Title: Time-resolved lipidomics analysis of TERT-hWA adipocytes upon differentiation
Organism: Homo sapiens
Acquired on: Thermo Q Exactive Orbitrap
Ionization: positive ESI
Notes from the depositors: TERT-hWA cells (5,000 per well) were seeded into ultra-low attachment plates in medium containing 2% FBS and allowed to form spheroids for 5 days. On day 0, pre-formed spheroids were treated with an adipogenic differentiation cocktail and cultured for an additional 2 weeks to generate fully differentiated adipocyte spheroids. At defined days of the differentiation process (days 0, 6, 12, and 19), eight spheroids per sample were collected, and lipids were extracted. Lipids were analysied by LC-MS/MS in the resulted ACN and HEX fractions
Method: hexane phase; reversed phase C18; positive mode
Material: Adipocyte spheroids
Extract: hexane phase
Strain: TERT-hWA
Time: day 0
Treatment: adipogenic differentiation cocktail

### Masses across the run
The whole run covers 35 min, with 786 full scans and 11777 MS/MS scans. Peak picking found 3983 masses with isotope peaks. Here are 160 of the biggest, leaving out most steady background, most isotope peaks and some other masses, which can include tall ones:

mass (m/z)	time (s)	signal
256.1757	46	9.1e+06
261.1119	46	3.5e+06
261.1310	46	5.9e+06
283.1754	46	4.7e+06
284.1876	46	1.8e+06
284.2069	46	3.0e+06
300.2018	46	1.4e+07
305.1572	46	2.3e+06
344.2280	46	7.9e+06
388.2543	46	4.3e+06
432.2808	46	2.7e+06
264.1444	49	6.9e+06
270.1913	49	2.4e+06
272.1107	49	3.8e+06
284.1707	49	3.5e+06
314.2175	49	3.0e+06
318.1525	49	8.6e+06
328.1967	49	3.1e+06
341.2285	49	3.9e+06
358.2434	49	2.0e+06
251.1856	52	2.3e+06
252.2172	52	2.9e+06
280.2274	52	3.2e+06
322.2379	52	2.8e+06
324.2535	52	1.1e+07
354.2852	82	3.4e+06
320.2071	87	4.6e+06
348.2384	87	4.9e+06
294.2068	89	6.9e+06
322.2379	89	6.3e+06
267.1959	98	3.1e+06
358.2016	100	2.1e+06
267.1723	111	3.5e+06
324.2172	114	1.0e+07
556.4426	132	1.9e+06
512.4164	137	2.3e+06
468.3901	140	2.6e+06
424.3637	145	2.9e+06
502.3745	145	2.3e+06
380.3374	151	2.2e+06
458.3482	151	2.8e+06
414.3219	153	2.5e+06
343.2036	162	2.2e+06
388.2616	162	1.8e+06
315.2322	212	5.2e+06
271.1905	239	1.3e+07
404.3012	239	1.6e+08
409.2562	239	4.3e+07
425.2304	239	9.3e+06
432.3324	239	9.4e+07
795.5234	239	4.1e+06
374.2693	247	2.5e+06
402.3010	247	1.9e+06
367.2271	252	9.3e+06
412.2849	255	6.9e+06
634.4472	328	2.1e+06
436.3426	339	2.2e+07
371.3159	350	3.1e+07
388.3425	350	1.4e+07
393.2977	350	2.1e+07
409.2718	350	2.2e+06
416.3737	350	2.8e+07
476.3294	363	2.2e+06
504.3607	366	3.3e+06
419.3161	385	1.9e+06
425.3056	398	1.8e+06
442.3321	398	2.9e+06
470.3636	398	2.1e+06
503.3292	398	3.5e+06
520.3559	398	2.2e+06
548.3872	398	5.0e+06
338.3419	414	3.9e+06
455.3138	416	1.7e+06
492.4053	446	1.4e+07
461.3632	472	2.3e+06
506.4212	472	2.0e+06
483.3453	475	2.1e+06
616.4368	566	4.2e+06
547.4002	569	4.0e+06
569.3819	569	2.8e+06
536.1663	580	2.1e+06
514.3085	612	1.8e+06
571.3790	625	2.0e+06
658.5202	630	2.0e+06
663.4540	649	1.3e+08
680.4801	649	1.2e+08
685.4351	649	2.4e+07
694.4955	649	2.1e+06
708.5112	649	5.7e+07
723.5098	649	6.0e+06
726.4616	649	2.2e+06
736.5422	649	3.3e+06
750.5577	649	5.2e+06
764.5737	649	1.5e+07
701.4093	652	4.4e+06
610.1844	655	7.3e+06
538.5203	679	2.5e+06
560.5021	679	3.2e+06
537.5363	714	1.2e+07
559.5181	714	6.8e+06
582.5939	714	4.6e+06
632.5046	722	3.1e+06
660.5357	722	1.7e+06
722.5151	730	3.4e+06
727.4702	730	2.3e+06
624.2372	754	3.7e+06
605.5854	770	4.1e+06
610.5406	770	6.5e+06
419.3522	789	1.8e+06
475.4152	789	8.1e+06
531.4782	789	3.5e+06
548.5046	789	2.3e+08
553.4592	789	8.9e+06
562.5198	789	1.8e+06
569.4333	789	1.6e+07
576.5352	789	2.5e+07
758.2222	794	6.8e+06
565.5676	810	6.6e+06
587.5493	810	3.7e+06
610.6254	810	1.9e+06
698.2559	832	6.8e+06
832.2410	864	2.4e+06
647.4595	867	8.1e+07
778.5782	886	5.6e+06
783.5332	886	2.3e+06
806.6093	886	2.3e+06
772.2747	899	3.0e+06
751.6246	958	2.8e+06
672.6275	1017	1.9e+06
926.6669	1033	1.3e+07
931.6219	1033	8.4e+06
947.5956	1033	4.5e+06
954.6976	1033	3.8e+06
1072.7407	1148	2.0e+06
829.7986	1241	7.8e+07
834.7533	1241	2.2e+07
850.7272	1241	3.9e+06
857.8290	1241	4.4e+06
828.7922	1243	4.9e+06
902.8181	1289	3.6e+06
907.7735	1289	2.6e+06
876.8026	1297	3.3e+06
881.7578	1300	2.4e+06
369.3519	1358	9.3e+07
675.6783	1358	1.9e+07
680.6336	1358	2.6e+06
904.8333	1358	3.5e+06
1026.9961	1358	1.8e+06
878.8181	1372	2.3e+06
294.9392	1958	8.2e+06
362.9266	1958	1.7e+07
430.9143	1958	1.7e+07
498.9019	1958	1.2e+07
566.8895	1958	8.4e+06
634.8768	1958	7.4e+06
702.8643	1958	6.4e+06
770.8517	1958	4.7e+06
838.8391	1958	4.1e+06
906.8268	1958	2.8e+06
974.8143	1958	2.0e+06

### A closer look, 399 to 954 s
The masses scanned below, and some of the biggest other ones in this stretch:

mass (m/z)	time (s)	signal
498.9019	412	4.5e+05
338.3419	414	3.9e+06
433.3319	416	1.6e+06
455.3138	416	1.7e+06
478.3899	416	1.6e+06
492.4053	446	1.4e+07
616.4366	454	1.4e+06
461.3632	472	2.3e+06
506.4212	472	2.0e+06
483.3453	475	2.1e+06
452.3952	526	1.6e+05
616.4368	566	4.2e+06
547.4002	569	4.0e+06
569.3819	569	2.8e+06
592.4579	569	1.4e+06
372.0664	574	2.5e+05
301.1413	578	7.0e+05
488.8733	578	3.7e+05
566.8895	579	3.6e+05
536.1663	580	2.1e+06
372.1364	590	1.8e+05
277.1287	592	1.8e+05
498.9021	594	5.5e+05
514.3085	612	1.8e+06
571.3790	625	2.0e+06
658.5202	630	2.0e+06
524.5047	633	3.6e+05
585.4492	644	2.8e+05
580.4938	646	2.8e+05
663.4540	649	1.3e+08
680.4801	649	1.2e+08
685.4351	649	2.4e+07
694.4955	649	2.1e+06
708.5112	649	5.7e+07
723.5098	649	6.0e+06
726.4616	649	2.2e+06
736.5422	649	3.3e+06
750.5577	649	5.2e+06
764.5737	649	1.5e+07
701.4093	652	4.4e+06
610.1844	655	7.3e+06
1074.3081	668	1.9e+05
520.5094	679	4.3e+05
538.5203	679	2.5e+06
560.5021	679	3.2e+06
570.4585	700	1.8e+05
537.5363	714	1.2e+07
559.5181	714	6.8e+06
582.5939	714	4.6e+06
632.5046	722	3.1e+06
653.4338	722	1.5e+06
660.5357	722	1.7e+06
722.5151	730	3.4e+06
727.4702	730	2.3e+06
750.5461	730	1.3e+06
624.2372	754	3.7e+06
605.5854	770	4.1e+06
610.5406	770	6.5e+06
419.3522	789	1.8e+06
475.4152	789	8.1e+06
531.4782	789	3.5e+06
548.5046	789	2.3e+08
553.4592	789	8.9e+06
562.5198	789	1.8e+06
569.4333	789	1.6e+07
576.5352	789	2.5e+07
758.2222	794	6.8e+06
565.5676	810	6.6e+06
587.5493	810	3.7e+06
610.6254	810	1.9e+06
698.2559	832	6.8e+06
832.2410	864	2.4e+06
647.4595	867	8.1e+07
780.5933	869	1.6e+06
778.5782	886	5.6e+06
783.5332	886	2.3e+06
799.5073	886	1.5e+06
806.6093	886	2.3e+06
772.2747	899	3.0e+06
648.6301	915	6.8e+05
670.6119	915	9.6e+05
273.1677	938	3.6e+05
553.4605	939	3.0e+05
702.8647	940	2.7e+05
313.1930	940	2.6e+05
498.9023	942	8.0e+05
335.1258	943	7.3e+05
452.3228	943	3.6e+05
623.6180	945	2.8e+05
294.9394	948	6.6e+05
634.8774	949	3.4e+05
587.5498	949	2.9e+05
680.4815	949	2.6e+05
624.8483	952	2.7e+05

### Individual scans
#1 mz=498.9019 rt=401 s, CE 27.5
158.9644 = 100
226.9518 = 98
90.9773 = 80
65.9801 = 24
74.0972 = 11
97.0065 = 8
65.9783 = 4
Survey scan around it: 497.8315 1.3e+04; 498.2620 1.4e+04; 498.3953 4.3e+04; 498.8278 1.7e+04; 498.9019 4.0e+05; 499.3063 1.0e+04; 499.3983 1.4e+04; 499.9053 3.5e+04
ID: Likely salt cluster ion.

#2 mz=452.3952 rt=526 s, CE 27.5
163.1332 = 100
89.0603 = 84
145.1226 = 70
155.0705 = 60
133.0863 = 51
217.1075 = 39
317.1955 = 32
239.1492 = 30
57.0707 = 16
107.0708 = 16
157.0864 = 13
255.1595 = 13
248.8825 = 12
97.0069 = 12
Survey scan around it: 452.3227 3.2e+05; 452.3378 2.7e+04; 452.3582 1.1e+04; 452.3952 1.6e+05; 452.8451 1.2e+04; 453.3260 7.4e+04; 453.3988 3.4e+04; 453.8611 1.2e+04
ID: Likely formula C24H50O6 ([M+NH4]+, ion C24H54NO6+). The spectrum may be mixed.
Peak formulas, by exact mass: 57.0707: C4H9+; 107.0708: C4H11O3+; 145.1226: C8H17O2+; 155.0705: C8H11O3+; 157.0864: C8H13O3+; 163.1332: C8H19O3+; 239.1492: C10H23O6+
Chance of each structure for C24H50O6 [M+NH4]+: CCCCCCCCCCCCCCOCCOCCOCCOCCOCCO (0.15); CCCCCCCCCCOCCOCCOCCOCCOCCOCCCC (0.09); not listed (0.76)

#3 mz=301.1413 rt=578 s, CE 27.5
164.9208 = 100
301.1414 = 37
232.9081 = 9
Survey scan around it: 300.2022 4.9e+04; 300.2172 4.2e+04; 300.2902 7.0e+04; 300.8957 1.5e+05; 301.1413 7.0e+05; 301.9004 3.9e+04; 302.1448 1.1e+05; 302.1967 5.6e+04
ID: Composition C16H22NaO4+; not identified further. Another ion of the same compound would help confirm this. Some main peaks are unassigned, so the spectrum may be mixed.

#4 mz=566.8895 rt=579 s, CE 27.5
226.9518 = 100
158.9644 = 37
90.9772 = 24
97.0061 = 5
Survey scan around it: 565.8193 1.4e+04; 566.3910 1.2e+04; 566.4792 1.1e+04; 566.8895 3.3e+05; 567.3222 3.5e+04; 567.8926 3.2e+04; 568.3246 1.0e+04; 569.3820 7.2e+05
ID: Likely salt cluster ion.

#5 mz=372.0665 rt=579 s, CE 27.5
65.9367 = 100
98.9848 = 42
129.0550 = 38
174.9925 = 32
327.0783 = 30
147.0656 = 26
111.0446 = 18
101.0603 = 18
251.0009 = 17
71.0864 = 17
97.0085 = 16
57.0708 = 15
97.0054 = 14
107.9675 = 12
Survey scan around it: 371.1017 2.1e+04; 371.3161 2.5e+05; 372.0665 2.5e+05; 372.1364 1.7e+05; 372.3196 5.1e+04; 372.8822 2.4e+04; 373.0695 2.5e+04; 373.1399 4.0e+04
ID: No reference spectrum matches. No confident formula. Small ions: 147.0656 C6H11O4+, 129.0550 C6H9O3+, 111.0446 C6H7O2+, 101.0603 C5H9O2+. The spectrum may be mixed.

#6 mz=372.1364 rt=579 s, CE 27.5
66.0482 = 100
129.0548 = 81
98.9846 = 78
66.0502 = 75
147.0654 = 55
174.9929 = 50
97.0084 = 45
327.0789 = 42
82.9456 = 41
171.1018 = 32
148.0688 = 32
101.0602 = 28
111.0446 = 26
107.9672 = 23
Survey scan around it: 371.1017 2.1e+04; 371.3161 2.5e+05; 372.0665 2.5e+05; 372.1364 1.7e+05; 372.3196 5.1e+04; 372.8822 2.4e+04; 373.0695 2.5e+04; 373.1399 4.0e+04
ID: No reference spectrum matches. No confident formula. Precursor loses C2H7N to 327.0789. Small ions: 171.1018 C9H15O3+, 147.0654 C6H11O4+, 129.0548 C6H9O3+, 111.0446 C6H7O2+, 101.0602 C5H9O2+. The spectrum may be mixed.

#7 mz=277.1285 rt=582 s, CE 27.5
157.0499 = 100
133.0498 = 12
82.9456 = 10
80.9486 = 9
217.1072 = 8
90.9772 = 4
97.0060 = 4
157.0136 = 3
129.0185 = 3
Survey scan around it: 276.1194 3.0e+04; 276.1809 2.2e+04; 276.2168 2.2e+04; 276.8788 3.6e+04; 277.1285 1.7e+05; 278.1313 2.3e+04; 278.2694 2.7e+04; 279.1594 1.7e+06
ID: [M+H]+ of C12H20O7, probably Triethyl citrate, CCOC(=O)CC(O)(CC(=O)OCC)C(=O)OCC.
Peak formulas, by exact mass: 133.0498: C5H9O4+; 157.0499: C7H9O4+; 217.1072: C10H17O5+
Chance of each structure for C12H20O7 [M+H]+: Triethyl citrate, CCOC(=O)CC(O)(CC(=O)OCC)C(=O)OCC (0.90); not listed (0.10)

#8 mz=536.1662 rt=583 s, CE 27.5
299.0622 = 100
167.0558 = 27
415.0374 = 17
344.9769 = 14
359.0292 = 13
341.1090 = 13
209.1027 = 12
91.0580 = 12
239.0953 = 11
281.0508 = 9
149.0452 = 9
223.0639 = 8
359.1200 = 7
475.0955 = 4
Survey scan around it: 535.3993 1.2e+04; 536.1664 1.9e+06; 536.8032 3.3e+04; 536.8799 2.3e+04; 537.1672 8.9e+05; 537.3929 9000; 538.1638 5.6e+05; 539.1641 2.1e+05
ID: Likely siloxane background ion.

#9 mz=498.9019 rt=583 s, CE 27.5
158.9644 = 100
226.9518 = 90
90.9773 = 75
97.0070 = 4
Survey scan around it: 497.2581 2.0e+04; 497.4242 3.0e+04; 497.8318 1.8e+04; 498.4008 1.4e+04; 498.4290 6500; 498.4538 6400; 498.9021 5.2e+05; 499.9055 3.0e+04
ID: Likely salt cluster ion.

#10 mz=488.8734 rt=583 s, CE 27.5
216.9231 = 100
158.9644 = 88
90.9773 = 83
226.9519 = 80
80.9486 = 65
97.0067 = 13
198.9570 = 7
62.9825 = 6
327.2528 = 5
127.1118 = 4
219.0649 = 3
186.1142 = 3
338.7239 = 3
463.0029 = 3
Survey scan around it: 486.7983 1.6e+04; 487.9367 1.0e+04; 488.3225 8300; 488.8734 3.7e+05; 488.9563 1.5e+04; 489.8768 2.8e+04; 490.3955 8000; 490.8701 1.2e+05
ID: Likely inorganic or metal-containing ion.

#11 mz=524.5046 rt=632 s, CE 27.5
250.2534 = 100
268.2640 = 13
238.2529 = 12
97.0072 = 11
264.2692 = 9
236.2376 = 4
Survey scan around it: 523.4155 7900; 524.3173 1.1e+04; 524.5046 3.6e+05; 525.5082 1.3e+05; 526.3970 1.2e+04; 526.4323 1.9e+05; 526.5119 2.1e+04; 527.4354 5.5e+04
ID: Likely formula C33H65NO3 ([M+H]+, ion C33H66NO3+). Class: Sphingolipids.
Peak formulas, by exact mass: 236.2376: C16H30N+; 238.2529: C16H32N+; 250.2534: C17H32N+; 264.2692: C18H34N+; 268.2640: C17H34NO+

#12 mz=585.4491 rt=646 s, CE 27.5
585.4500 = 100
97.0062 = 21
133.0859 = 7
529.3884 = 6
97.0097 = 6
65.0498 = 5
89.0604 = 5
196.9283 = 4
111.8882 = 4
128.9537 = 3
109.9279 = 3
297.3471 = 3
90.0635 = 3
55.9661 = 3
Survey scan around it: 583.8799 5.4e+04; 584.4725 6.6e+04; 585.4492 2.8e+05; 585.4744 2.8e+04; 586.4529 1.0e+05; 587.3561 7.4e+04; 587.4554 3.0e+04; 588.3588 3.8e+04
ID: Composition C35H62NaO5+; not identified further. Another ion of the same compound would help confirm this.

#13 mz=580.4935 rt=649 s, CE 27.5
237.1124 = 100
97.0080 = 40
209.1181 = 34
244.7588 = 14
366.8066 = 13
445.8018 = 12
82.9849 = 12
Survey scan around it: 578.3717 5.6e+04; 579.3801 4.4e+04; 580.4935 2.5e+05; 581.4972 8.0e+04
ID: Composition C35H66NO5+; not identified further. Another ion of the same compound would help confirm this.
Peak formulas, by exact mass: 209.1181: C12H17O3+; 237.1124: C13H17O4+

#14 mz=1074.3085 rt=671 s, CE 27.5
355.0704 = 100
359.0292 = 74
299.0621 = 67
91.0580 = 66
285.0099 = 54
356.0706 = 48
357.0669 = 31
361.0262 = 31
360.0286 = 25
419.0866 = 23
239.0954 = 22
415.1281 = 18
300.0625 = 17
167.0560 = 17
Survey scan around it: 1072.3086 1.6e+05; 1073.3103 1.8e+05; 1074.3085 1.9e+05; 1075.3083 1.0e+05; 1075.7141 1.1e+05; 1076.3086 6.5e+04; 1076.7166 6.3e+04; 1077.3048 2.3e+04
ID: Likely siloxane background ion.

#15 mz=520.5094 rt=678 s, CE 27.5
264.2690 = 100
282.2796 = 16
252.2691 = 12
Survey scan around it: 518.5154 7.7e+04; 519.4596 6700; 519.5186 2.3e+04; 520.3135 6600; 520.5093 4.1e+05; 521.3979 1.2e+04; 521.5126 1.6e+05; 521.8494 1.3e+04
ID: The fragments point to ceramide: Cer 18:1;O2/16:0, C34H67NO3, [M+H-H2O]+. Double-bond positions are not determined.
Peak formulas, by exact mass: 252.2691: C17H34N+; 264.2690: C18H34N+; 282.2796: C18H36NO+

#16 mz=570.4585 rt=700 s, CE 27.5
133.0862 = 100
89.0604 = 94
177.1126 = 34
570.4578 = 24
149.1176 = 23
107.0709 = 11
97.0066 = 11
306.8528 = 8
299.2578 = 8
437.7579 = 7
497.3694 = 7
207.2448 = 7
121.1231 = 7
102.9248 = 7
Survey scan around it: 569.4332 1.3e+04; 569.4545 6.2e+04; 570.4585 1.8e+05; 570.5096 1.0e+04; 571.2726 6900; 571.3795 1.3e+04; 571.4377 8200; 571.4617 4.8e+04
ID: Likely formula C29H60O9 ([M+NH4]+, ion C29H64NO9+). Class: Organooxygen compounds.
Peak formulas, by exact mass: 89.0604: C4H9O2+; 107.0709: C4H11O3+; 133.0862: C6H13O3+; 149.1176: C7H17O3+; 177.1126: C8H17O4+; 497.3694: C25H53O9+; 570.4578: C29H64NO9+ (precursor)
Chance of each structure for C29H60O9 [M+NH4]+: CCCCCCCCCCCCCOCCOCCOCCOCCOCCOCCOCCOCCO (0.34); not listed (0.66)

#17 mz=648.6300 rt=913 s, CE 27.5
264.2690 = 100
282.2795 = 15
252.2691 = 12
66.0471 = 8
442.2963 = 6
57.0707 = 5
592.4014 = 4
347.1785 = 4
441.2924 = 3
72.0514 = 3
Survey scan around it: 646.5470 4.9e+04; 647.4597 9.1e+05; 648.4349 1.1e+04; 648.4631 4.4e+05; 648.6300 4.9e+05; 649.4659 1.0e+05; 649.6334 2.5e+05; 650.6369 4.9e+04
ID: Level 3: Cer 18:1;O2/24:1 | C42H81NO3 | [M+H]+.
Peak formulas, by exact mass: 57.0707: C4H9+; 252.2691: C17H34N+; 264.2690: C18H34N+; 282.2795: C18H36NO+

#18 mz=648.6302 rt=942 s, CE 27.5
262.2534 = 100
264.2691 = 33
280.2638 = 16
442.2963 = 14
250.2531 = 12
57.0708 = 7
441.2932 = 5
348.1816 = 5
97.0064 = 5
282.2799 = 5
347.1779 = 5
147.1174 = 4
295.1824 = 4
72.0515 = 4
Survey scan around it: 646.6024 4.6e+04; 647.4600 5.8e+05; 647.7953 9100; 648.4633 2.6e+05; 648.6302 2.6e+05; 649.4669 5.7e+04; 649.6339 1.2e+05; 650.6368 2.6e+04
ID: [M+H]+ of Cer 42:2;O2, C42H81NO3 (rule-based lipid annotation).
Peak formulas, by exact mass: 57.0708: C4H9+; 147.1174: C11H15+; 250.2531: C17H32N+; 262.2534: C18H32N+; 264.2691: C18H34N+; 280.2638: C18H34NO+; 282.2799: C18H36NO+

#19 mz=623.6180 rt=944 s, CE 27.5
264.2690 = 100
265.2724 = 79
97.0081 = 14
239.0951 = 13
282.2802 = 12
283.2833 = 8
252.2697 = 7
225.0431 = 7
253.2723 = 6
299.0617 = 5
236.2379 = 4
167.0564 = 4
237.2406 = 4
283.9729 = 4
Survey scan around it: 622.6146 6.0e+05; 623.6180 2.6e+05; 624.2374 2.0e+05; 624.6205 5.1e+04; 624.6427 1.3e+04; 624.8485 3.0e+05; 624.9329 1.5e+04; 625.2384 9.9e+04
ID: A weak lead: Cer 40:1;O2, C40H79NO3, [M+H]+. What was isolated is the M+1 isotope of that ion.

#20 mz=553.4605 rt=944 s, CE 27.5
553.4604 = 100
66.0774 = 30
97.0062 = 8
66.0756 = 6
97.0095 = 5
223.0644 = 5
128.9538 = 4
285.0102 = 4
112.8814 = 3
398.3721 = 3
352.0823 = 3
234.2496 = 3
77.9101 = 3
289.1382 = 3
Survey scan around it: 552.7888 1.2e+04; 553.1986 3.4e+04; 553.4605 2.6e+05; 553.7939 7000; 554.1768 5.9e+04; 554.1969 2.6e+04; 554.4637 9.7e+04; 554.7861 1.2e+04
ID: Composition C35H62NaO3+; not identified further. Another ion of the same compound would help confirm this.

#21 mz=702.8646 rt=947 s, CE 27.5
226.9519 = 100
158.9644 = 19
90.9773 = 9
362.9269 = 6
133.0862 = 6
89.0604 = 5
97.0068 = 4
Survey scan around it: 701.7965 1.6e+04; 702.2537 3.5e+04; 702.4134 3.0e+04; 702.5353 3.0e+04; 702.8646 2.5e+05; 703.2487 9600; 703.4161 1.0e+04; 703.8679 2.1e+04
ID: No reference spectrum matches. No confident formula. Small ions: 133.0862 C6H13O3+, 89.0604 C4H9O2+.

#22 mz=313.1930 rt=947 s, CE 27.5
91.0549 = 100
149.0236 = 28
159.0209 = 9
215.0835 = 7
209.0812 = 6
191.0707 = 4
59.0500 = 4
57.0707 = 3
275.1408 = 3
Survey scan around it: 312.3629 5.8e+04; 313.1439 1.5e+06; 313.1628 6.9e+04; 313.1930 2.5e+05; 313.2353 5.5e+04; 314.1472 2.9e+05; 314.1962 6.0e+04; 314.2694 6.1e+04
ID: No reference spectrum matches. Candidate ion formulas, none certain: C17H30O3P+, score 0.39. Small ions: 91.0549 C7H7+. Often a marker: 91.0549 (benzyl or tropylium); isomers are possible. The spectrum may be mixed.

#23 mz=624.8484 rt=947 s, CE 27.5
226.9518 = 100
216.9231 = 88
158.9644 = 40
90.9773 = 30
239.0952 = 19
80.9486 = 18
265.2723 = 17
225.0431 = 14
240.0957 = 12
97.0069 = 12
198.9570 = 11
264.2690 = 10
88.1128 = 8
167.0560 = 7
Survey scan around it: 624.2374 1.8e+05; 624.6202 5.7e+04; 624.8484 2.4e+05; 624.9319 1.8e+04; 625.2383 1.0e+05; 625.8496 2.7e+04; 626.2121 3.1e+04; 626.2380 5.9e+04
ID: Likely inorganic or metal-containing ion.

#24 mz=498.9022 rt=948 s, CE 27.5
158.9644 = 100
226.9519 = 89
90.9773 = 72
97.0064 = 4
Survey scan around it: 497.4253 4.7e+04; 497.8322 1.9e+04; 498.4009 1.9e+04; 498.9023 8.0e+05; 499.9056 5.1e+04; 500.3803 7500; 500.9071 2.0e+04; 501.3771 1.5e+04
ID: Likely salt cluster ion.

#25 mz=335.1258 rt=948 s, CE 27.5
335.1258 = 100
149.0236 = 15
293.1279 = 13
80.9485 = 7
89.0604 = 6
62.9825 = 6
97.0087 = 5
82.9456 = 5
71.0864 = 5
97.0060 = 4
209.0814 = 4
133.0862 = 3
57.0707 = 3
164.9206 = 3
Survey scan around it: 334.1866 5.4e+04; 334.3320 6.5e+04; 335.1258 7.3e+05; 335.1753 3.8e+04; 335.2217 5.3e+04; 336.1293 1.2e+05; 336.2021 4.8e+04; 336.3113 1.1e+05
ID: Composition C19H20NaO4+; not identified further. Another ion of the same compound would help confirm this.

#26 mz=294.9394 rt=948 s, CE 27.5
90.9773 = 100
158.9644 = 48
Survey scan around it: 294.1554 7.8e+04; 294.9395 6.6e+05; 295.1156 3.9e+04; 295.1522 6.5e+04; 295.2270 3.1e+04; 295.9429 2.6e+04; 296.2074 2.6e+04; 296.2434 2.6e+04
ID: Likely salt cluster ion.

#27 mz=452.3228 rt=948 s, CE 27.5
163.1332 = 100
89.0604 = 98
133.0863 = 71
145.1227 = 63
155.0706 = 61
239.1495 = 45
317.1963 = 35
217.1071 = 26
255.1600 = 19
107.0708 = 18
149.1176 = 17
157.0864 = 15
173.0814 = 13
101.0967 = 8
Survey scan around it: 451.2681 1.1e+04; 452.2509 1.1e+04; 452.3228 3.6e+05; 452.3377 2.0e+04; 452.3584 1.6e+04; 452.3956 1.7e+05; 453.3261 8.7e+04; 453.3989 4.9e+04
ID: [M+NH4]+ of C22H42O8, probably Bis[2-(2-butoxyethoxy)ethyl] hexandioate, CCCCOCCOCCOC(=O)CCCCC(=O)OCCOCCOCCCC.
Peak formulas, by exact mass: 89.0604: C4H9O2+; 101.0967: C6H13O+ (piece *CCOCCCC); 107.0708: C4H11O3+; 133.0863: C6H13O3+; 145.1227: C8H17O2+ (piece *CCOCCOCCCC); 149.1176: C7H17O3+; 155.0706: C8H11O3+; 157.0864: C8H13O3+; 163.1332: C8H19O3+ (piece *OCCOCCOCCCC); 173.0814: C8H13O4+; 217.1071: C10H17O5+; 239.1495: C10H23O6+
Chance of each structure for C22H42O8 [M+NH4]+: Bis[2-(2-butoxyethoxy)ethyl] hexandioate, CCCCOCCOCCOC(=O)CCCCC(=O)OCCOCCOCCCC (0.72); not listed (0.28)

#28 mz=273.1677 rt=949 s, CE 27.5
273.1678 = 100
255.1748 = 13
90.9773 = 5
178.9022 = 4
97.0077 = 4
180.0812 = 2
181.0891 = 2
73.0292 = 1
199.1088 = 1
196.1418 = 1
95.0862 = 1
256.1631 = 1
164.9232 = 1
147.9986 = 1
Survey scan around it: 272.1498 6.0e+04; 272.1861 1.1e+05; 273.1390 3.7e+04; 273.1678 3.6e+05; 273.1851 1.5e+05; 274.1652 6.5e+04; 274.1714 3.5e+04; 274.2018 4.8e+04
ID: Composition C12H26NaO5+; not identified further. Another ion of the same compound would help confirm this.

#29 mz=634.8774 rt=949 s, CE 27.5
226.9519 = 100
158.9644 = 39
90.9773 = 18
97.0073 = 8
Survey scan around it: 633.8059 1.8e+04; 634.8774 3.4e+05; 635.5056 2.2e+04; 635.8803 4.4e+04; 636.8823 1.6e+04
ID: Likely salt cluster ion.

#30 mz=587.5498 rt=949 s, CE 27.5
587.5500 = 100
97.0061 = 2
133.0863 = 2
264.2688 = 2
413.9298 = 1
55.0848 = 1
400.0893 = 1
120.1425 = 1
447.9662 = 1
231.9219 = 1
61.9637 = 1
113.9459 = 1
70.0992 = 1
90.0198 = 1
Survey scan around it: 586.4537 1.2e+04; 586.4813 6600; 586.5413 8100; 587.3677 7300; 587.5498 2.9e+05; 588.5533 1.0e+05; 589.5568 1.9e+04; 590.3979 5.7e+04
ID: Composition C36H72N2NaO2+; not identified further. Another ion of the same compound would help confirm this.

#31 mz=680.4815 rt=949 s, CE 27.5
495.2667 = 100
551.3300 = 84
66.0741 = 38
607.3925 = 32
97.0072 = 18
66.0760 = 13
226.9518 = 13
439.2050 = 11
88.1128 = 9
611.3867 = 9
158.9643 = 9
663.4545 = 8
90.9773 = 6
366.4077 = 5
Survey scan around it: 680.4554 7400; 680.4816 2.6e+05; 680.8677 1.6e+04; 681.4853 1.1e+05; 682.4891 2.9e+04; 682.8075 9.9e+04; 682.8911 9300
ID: [M+NH4]+ of C42H63O4P; best candidate, uncertain: Tris(2,4-di-tert-butylphenyl)phosphate, CC(C)(C)c1ccc(OP(=O)(Oc2ccc(C(C)(C)C)cc2C(C)(C)C)Oc2ccc(C(C)(C)C)cc2C(C)(C)C)c(C(C)(C)C)c1. Class: Organic phosphoric acids and derivatives.
Peak formulas, by exact mass: 439.2050: C26H32O4P+; 495.2667: C30H40O4P+; 551.3300: C34H48O4P+; 607.3925: C38H56O4P+; 663.4545: C42H64O4P+
Chance of each structure for C42H63O4P [M+NH4]+: Tris(2,4-di-tert-butylphenyl)phosphate, CC(C)(C)c1ccc(OP(=O)(Oc2ccc(C(C)(C)C)cc2C(C)(C)C)Oc2ccc(C(C)(C)C)cc2C(C)(C)C)c(C(C)(C)C)c1 (0.61); not listed (0.39)

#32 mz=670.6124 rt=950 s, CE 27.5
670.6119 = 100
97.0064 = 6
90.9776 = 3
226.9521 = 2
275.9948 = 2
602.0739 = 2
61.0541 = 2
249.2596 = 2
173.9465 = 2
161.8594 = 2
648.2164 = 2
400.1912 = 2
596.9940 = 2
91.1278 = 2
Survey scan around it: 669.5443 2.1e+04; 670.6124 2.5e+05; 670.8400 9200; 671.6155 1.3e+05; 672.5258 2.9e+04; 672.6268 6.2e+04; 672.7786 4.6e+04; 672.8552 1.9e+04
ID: This mass peaks at the same time as that of scan 17, and together they fit one molecule, C42H81NO3, as [M+H]+ there and [M+Na]+ here. That would make the ion C42H81NNaO3+.

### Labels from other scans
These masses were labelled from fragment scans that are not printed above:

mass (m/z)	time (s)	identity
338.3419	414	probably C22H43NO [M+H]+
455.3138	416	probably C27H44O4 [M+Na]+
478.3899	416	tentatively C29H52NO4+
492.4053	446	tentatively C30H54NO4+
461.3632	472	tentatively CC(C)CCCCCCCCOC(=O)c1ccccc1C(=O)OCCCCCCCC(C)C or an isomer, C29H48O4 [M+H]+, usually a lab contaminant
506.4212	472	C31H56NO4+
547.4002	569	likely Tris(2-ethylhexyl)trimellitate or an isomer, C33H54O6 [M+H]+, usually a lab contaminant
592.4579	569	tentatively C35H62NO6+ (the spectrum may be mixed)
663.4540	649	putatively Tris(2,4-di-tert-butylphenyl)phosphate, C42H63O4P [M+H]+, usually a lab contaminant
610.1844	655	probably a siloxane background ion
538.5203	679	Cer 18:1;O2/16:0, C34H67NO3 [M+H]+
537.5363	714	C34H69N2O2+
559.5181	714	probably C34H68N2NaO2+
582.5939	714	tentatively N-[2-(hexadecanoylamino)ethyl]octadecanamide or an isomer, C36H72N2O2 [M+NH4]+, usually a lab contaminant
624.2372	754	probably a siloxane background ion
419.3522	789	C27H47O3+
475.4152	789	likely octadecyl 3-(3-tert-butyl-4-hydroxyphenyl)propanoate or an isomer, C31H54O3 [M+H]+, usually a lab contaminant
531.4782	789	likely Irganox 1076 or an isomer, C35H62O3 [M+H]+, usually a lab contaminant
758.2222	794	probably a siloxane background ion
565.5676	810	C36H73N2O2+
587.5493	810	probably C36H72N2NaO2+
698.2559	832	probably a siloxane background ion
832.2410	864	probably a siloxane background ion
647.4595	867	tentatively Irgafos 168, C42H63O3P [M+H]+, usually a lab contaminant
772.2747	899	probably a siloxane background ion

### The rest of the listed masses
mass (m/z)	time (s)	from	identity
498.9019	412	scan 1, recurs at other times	probably a salt cluster ion (perhaps background, or a peak's tail)
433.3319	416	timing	probably [M+H]+ of the molecule that gives 455.3138 (C27H44O4)
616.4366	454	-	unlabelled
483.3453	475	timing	probably [M+Na]+ of the molecule that gives 461.3632 (C29H48O4), usually a lab contaminant
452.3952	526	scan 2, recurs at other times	probably C24H50O6 [M+NH4]+ (the spectrum may be mixed) (perhaps background, or a peak's tail)
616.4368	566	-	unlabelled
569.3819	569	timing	probably [M+Na]+ of the molecule that gives 547.4002 (likely Tris(2-ethylhexyl)trimellitate or an isomer), usually a lab contaminant
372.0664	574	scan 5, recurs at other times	unlabelled (perhaps background, or a peak's tail)
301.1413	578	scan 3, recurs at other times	probably C16H22NaO4+ (the spectrum may be mixed) (perhaps background, or a peak's tail)
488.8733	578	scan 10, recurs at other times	probably an inorganic or metal-containing ion (perhaps background, or a peak's tail)
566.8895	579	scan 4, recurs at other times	probably a salt cluster ion (perhaps background, or a peak's tail)
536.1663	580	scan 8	probably a siloxane background ion
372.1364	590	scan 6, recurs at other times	unlabelled (perhaps background, or a peak's tail)
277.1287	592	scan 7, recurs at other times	likely Triethyl citrate, C12H20O7 [M+H]+, usually a lab contaminant (perhaps background, or a peak's tail)
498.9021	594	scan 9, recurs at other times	probably a salt cluster ion (perhaps background, or a peak's tail)
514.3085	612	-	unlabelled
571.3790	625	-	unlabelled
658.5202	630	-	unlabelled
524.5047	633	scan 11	probably C33H65NO3 [M+H]+
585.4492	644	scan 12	probably C35H62NaO5+
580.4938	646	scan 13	probably C35H66NO5+
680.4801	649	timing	probably [M+NH4]+ of the molecule that gives 663.4540 (putatively Tris(2,4-di-tert-butylphenyl)phosphate), usually a lab contaminant
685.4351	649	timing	probably [M+Na]+ of the molecule that gives 663.4540 (putatively Tris(2,4-di-tert-butylphenyl)phosphate), usually a lab contaminant
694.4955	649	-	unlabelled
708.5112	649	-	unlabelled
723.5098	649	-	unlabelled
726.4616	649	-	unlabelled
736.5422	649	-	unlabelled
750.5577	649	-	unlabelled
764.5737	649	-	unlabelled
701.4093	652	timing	probably [M+K]+ of the molecule that gives 663.4540 (putatively Tris(2,4-di-tert-butylphenyl)phosphate), usually a lab contaminant
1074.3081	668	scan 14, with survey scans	probably an isotope peak of 1072.3087
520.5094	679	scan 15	Cer 18:1;O2/16:0, C34H67NO3 [M+H-H2O]+
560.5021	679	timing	probably [M+Na]+ of the molecule that gives 538.5203 (Cer 18:1;O2/16:0)
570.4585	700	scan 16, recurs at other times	probably C29H60O9 [M+NH4]+ (perhaps background, or a peak's tail)
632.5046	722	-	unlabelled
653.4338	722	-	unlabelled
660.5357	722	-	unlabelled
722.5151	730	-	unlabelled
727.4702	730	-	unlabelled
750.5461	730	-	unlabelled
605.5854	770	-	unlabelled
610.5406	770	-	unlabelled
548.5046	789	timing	probably [M+NH4]+ of the molecule that gives 531.4782 (likely Irganox 1076 or an isomer), usually a lab contaminant
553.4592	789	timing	probably [M+Na]+ of the molecule that gives 531.4782 (likely Irganox 1076 or an isomer), usually a lab contaminant
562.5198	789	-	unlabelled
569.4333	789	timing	probably [M+K]+ of the molecule that gives 531.4782 (likely Irganox 1076 or an isomer), usually a lab contaminant
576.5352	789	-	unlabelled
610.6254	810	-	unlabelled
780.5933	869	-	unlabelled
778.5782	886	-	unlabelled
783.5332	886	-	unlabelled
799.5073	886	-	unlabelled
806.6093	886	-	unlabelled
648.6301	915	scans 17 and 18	Cer 18:1;O2/24:1, C42H81NO3 [M+H]+
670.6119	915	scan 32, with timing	probably [M+Na]+ of the molecule that gives 648.6301 (Cer 18:1;O2/24:1)
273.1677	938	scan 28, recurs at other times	probably C12H26NaO5+ (perhaps background, or a peak's tail)
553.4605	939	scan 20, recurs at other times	probably C35H62NaO3+ (perhaps background, or a peak's tail)
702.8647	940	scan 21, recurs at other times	unlabelled (perhaps background, or a peak's tail)
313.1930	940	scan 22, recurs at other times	unlabelled (perhaps background, or a peak's tail)
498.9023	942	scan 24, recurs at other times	probably a salt cluster ion (perhaps background, or a peak's tail)
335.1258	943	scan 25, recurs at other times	probably C19H20NaO4+ (perhaps background, or a peak's tail)
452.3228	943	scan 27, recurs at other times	likely Bis[2-(2-butoxyethoxy)ethyl] hexandioate, C22H42O8 [M+NH4]+, usually a lab contaminant (perhaps background, or a peak's tail)
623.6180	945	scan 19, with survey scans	probably an isotope peak of 622.6145
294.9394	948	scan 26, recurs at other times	probably a salt cluster ion (perhaps background, or a peak's tail)
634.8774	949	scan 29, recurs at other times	probably a salt cluster ion (perhaps background, or a peak's tail)
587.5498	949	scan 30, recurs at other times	probably C36H72N2NaO2+ (perhaps background, or a peak's tail)
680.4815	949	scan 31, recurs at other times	tentatively Tris(2,4-di-tert-butylphenyl)phosphate, C42H63O4P [M+NH4]+, usually a lab contaminant (perhaps background, or a peak's tail)
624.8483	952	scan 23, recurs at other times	probably an inorganic or metal-containing ion (perhaps background, or a peak's tail)

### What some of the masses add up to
- At 416 s, 2 masses probably come from one molecule, C27H44O4: 455.3138 [M+Na]+ and 433.3319 [M+H]+.
- At 472 s, 2 masses probably come from one molecule, tentatively CC(C)CCCCCCCCOC(=O)c1ccccc1C(=O)OCCCCCCCC(C)C or an isomer (C29H48O4), usually a lab contaminant: 461.3632 [M+H]+ and 483.3453 [M+Na]+.
- At 569 s, 2 masses probably come from one molecule, likely Tris(2-ethylhexyl)trimellitate or an isomer (C33H54O6), usually a lab contaminant: 547.4002 [M+H]+ and 569.3819 [M+Na]+.
- At 649 s, 4 masses probably come from one molecule, putatively Tris(2,4-di-tert-butylphenyl)phosphate (C42H63O4P), usually a lab contaminant: 663.4540 [M+H]+, 685.4351 [M+Na]+, 680.4801 [M+NH4]+ and 701.4093 [M+K]+.
- At 679 s, 2 masses probably come from one molecule, Cer 18:1;O2/16:0 (C34H67NO3): 538.5203 [M+H]+ and 560.5021 [M+Na]+.
- At 789 s, 4 masses probably come from one molecule, likely Irganox 1076 or an isomer (C35H62O3), usually a lab contaminant: 531.4782 [M+H]+, 553.4592 [M+Na]+, 548.5046 [M+NH4]+ and 569.4333 [M+K]+.
- At 915 s, 2 masses probably come from one molecule, Cer 18:1;O2/24:1 (C42H81NO3): 648.6301 [M+H]+ and 670.6119 [M+Na]+.